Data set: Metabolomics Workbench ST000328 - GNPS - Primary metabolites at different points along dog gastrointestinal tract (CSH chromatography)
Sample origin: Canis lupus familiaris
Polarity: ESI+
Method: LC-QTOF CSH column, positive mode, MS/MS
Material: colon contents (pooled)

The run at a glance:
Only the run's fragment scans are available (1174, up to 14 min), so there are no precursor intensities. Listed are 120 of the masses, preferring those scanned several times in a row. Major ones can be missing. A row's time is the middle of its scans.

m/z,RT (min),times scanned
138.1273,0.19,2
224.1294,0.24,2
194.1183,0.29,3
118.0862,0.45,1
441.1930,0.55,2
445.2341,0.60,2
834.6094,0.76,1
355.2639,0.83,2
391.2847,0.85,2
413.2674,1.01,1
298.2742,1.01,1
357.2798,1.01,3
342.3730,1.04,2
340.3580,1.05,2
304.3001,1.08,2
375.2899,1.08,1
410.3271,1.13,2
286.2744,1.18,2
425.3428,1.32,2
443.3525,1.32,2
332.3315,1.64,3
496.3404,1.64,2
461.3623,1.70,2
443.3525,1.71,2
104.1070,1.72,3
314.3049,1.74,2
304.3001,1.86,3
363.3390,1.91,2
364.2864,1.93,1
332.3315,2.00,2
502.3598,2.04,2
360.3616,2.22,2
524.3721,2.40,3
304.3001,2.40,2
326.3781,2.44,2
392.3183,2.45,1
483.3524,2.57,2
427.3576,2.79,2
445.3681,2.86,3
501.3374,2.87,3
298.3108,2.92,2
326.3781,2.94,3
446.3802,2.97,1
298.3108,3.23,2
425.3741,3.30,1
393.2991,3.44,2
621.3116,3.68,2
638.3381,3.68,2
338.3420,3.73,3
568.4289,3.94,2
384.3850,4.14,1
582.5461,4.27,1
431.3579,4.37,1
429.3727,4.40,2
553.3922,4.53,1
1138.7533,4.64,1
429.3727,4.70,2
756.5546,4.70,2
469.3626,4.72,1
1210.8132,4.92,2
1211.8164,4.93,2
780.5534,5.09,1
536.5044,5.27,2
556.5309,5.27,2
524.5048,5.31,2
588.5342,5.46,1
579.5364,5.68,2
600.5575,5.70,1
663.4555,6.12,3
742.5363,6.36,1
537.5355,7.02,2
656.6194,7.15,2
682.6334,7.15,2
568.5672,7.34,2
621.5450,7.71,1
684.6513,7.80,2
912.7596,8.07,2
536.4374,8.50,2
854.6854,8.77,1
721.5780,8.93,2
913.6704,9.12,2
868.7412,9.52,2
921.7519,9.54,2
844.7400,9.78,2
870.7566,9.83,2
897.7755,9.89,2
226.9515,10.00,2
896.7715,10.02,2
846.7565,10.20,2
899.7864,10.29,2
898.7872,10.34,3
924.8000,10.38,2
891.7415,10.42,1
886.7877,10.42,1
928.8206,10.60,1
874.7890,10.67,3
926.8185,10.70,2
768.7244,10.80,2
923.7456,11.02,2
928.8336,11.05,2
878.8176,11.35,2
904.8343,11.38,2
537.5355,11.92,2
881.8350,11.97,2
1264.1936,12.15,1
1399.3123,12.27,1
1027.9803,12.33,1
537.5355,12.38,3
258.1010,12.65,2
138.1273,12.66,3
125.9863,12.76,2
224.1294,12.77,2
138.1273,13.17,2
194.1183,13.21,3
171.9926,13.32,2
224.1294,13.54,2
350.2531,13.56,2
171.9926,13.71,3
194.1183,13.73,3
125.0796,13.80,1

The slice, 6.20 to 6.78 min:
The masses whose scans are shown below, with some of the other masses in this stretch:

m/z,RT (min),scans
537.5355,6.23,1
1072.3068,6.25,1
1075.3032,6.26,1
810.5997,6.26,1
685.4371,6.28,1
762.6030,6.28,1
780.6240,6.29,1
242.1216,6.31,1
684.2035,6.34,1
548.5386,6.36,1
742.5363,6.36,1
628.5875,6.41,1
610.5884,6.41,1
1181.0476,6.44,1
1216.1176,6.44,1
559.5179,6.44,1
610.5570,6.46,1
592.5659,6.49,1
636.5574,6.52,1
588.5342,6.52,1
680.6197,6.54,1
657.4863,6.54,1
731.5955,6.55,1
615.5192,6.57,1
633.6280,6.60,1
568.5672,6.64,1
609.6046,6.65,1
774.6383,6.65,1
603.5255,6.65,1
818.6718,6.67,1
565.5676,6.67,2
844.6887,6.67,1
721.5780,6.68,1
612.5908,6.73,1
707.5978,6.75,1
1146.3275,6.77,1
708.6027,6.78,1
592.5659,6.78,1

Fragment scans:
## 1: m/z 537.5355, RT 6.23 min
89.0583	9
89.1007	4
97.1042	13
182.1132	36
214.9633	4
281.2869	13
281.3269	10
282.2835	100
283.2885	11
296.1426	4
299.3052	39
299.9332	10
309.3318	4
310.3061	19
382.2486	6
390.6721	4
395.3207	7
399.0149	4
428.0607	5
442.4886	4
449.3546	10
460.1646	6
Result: Ion C34H69N2O2+, likely [M+H]+ of C34H68N2O2; structure open. Much of the strong signal is not assigned to this ion.

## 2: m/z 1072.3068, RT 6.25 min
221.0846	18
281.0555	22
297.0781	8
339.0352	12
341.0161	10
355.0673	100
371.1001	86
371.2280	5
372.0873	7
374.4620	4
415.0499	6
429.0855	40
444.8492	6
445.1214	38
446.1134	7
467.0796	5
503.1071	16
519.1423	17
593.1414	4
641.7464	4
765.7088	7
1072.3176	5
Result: Reads as siloxane background ion. (p = 0.95)

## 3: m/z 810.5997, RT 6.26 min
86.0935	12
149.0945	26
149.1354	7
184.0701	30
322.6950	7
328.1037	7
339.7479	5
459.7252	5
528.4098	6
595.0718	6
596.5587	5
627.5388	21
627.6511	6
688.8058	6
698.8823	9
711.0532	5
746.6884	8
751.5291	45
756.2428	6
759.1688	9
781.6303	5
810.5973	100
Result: Probably PC 38:4, C46H84NO8P, as [M+H]+.

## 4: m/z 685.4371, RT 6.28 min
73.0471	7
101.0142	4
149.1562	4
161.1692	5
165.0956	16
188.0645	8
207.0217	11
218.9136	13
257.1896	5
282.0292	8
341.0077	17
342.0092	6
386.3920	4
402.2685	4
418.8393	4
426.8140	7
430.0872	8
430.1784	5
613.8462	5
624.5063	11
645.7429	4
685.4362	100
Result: Ion formula C42H63NaO4P+; adduct and structure open. This ion alone may not settle the call.

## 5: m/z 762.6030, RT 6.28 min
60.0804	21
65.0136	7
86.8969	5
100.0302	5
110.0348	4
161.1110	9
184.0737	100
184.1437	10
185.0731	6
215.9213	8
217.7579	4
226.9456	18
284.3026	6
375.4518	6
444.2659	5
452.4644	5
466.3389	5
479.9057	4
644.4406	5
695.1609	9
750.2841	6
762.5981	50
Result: Fragments are those of a phosphatidylcholine. Mass fits PC 34:0, C42H84NO8P, as [M+H]+. Sum composition; the individual chains are not resolved.
Peak formulas, by exact mass:
- 60.0804 C3H10N+
- 184.0737 C5H15NO4P+
- 762.5981 C42H85NO8P+ (precursor)

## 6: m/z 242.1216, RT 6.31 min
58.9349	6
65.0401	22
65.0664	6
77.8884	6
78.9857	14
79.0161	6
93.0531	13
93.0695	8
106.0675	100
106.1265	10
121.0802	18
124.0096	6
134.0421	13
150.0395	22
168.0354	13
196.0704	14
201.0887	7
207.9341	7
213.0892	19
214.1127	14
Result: Tentative composition C12H20NO2S+. Much of the strong signal is not assigned to this ion.

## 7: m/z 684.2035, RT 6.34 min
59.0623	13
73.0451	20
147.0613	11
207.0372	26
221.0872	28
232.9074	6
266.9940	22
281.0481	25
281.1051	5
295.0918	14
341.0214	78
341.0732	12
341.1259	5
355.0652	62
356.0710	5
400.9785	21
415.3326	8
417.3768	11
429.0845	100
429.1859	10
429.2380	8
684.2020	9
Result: Reads as siloxane background ion. (p = 0.95)

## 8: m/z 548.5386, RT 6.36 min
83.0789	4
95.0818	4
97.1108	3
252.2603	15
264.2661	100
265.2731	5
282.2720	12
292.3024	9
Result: Tentative composition C36H70NO2+. A better scan would help confirm this.

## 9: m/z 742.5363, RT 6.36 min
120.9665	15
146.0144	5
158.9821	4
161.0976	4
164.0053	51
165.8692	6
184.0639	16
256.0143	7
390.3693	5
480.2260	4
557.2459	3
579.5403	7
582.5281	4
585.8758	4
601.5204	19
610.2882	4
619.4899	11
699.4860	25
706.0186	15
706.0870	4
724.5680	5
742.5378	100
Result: Ion formula C39H78NNaO8P+; adduct and structure open.

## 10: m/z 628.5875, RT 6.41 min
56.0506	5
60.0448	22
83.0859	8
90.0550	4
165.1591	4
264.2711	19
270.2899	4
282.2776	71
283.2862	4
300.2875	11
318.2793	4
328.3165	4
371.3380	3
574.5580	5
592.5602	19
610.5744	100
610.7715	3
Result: Tentatively the lipid Cer 38:0;O4 (C38H77NO5, [M+H]+). (p = 0.58).
Peak formulas, by exact mass:
- 60.0448 C2H6NO+
- 83.0859 C6H11+
- 90.0550 C3H8NO2+
- 282.2776 C18H36NO+
- 300.2875 C18H38NO2+
- 318.2793 C21H36NO+
- 574.5580 C38H72NO2+ (loss of 3 H2O)
- 610.5744 C38H76NO4+ (loss of H2O)

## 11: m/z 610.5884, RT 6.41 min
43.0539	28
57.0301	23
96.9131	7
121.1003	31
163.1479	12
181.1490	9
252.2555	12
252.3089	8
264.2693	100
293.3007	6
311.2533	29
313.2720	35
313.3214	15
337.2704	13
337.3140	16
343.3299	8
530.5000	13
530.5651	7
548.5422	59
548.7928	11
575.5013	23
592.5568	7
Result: By mass alone: 163.1479 C12H19+, 121.1003 C9H13+, 43.0539 C3H7+.

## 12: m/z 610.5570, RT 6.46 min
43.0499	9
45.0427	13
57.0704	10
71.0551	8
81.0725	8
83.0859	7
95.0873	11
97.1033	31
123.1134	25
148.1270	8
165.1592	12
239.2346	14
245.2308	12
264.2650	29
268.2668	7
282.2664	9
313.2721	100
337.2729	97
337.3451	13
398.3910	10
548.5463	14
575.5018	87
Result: By mass alone: 83.0859 C6H11+, 57.0704 C4H9+.

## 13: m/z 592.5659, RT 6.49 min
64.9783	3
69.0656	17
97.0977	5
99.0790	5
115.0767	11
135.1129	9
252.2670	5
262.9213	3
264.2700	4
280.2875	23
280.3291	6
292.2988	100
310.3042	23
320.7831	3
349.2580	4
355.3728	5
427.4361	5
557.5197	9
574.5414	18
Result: Ion C38H74NO3+, likely [M+H]+ of C38H73NO3; structure open. (p = 0.85). Class: Sphingolipids.
Peak formulas, by exact mass:
- 252.2670 C17H34N+
- 292.2988 C20H38N+

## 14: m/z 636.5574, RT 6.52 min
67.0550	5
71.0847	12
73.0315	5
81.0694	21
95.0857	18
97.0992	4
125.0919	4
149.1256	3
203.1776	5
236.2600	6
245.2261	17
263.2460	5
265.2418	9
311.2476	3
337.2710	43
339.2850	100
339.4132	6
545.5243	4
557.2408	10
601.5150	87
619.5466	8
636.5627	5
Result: Ion formula C39H74NO5+; adduct and structure open. (p = 1.00). Class: Glycerolipids.
Peak formulas, by exact mass:
- 67.0550 C5H7+
- 71.0847 C5H11+
- 81.0694 C6H9+
- 95.0857 C7H11+
- 245.2261 C18H29+
- 337.2710 C21H37O3+
- 545.5243 C37H69O2+ (loss of C2H5NO3)
- 601.5150 C39H69O4+ (loss of H2O + NH3)

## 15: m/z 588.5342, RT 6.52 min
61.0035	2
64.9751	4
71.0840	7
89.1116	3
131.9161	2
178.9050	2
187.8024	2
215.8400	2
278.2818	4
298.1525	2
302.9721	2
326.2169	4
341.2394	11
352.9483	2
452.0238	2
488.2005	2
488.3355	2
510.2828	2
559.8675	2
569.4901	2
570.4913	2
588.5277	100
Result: Tentative composition C36H71NNaO3+. This ion alone may not settle the call.

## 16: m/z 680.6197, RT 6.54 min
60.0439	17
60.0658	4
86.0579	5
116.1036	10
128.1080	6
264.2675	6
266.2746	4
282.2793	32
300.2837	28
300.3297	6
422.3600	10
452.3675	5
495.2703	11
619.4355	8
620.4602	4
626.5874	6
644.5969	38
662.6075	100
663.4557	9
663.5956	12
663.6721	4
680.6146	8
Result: Tentatively the lipid Cer 42:2;O4 (C42H81NO5, [M+H]+). (p = 0.58).
Peak formulas, by exact mass:
- 60.0439 C2H6NO+
- 264.2675 C18H34N+
- 282.2793 C18H36NO+
- 422.3600 C26H48NO3+
- 626.5874 C42H76NO2+ (loss of 3 H2O)
- 644.5969 C42H78NO3+ (loss of 2 H2O)
- 662.6075 C42H80NO4+ (loss of H2O)
- 680.6146 C42H82NO5+ (precursor)

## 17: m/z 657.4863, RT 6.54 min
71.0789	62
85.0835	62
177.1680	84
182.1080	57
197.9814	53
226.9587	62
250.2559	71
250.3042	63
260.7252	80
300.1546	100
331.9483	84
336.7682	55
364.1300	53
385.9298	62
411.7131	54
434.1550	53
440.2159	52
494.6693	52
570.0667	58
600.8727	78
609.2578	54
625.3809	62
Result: Tentative composition C39H70KO5+. This ion alone may not settle the call. Much of the strong signal is not assigned to this ion.

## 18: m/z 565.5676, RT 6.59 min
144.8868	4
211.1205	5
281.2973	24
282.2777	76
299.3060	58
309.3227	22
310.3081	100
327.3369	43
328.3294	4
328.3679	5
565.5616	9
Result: [M+H]+ of C36H72N2O2; probably N-[2-(hexadecanoylamino)ethyl]octadecanamide, CCCCCCCCCCCCCCCCCC(=O)NCCNC(=O)CCCCCCCCCCCCCCC or a near isomer. (p = 0.72).
Peak formulas, by exact mass:
- 282.2777 C18H36NO+
- 299.3060 C18H39N2O+
- 310.3081 C20H40NO+
- 327.3369 C20H43N2O+
- 565.5616 C36H73N2O2+ (precursor)

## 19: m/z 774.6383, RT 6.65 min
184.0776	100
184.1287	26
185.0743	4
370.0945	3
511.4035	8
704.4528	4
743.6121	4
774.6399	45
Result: Ion formula C44H89NO7P+; adduct and structure open. Much of the strong signal is not assigned to this ion.

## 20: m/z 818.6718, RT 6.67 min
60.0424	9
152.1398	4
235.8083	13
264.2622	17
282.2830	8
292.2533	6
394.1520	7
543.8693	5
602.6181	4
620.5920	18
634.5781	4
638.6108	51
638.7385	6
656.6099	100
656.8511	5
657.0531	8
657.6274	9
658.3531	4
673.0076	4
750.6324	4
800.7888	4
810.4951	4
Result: Ion C46H92NO10+, likely [M+H]+ of C46H91NO10; structure open. (p = 0.99). Class: Sphingolipids.
Peak formulas, by exact mass:
- 602.6181 C41H80NO+
- 620.5920 C40H78NO3+
- 638.6108 C40H80NO4+
- 656.6099 C44H80O3+•

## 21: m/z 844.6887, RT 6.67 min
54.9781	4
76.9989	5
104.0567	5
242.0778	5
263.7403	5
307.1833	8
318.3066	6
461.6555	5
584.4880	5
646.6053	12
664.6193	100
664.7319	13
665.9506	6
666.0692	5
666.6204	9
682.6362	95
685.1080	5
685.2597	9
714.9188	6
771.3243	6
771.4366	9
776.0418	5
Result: Probably HexCer 42:1;O4, C48H93NO10, as [M+H]+. (p = 0.90).
Peak formulas, by exact mass:
- 584.4880 C34H66NO6+
- 646.6053 C46H78O+•
- 664.6193 C42H82NO4+
- 666.6204 C45H80NO2+
- 682.6362 C42H84NO5+

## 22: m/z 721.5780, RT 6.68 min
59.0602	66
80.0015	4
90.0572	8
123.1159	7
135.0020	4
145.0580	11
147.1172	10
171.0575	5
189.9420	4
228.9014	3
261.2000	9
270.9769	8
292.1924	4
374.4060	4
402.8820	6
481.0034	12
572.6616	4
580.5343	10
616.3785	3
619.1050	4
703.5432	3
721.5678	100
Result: By mass alone: 147.1172 C11H15+, 123.1159 C9H15+, 59.0602 C2H7N2+.

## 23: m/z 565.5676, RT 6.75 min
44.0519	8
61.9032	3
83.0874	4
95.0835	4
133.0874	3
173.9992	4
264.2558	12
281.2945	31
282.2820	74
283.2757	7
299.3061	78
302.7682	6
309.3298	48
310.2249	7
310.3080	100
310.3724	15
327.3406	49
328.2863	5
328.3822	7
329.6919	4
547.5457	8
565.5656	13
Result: Tentative composition C36H73N2O2+. This spectrum alone may not be enough to confirm it. (p = 0.63).
Peak formulas, by exact mass:
- 281.2945 C18H37N2+
- 283.2757 C17H35N2O+
- 299.3061 C18H39N2O+
- 310.3080 C20H40NO+
- 565.5656 C36H73N2O2+ (precursor)
Possible structures for C36H72N2O2 [M+H]+ (probability):
- N-[2-(hexadecanoylamino)ethyl]octadecanamide, CCCCCCCCCCCCCCCCCC(=O)NCCNC(=O)CCCCCCCCCCCCCCC 28%
- other 72%

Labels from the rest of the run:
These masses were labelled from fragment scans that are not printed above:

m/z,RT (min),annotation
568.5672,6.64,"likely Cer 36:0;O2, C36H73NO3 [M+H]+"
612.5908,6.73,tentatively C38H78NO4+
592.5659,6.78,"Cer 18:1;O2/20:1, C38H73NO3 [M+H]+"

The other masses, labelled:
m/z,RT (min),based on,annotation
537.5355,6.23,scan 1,probably C34H68N2O2 [M+H]+ (the spectrum may be mixed)
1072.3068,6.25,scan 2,probably a siloxane background ion
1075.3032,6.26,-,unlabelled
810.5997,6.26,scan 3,"likely PC 38:4, C46H84NO8P [M+H]+"
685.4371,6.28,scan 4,probably C42H63NaO4P+
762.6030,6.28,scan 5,"PC 34:0, C42H84NO8P [M+H]+"
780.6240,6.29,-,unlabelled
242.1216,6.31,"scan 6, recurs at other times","tentatively C12H20NO2S+ (the spectrum may be mixed) (perhaps background, or a peak's tail)"
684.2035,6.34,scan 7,probably a siloxane background ion
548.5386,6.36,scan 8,tentatively C36H70NO2+
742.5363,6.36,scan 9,probably C39H78NNaO8P+
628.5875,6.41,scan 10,"tentatively Cer 38:0;O4, C38H77NO5 [M+H]+"
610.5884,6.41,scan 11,unlabelled
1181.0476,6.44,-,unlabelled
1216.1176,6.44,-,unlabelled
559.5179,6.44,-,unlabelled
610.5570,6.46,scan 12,unlabelled
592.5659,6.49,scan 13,probably C38H73NO3 [M+H]+
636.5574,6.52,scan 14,C39H74NO5+
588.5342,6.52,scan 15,tentatively C36H71NNaO3+
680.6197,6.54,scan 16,"tentatively Cer 42:2;O4, C42H81NO5 [M+H]+"
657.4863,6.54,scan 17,tentatively C39H70KO5+ (the spectrum may be mixed)
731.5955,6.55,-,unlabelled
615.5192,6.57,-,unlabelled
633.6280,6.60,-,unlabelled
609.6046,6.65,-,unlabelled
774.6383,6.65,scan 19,probably C44H89NO7P+ (the spectrum may be mixed)
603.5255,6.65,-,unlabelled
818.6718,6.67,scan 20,probably C46H91NO10 [M+H]+
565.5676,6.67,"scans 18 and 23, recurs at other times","likely N-[2-(hexadecanoylamino)ethyl]octadecanamide or an isomer, C36H72N2O2 [M+H]+, usually a lab contaminant (perhaps background, or a peak's tail)"
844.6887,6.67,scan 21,"likely HexCer 42:1;O4, C48H93NO10 [M+H]+"
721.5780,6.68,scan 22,unlabelled
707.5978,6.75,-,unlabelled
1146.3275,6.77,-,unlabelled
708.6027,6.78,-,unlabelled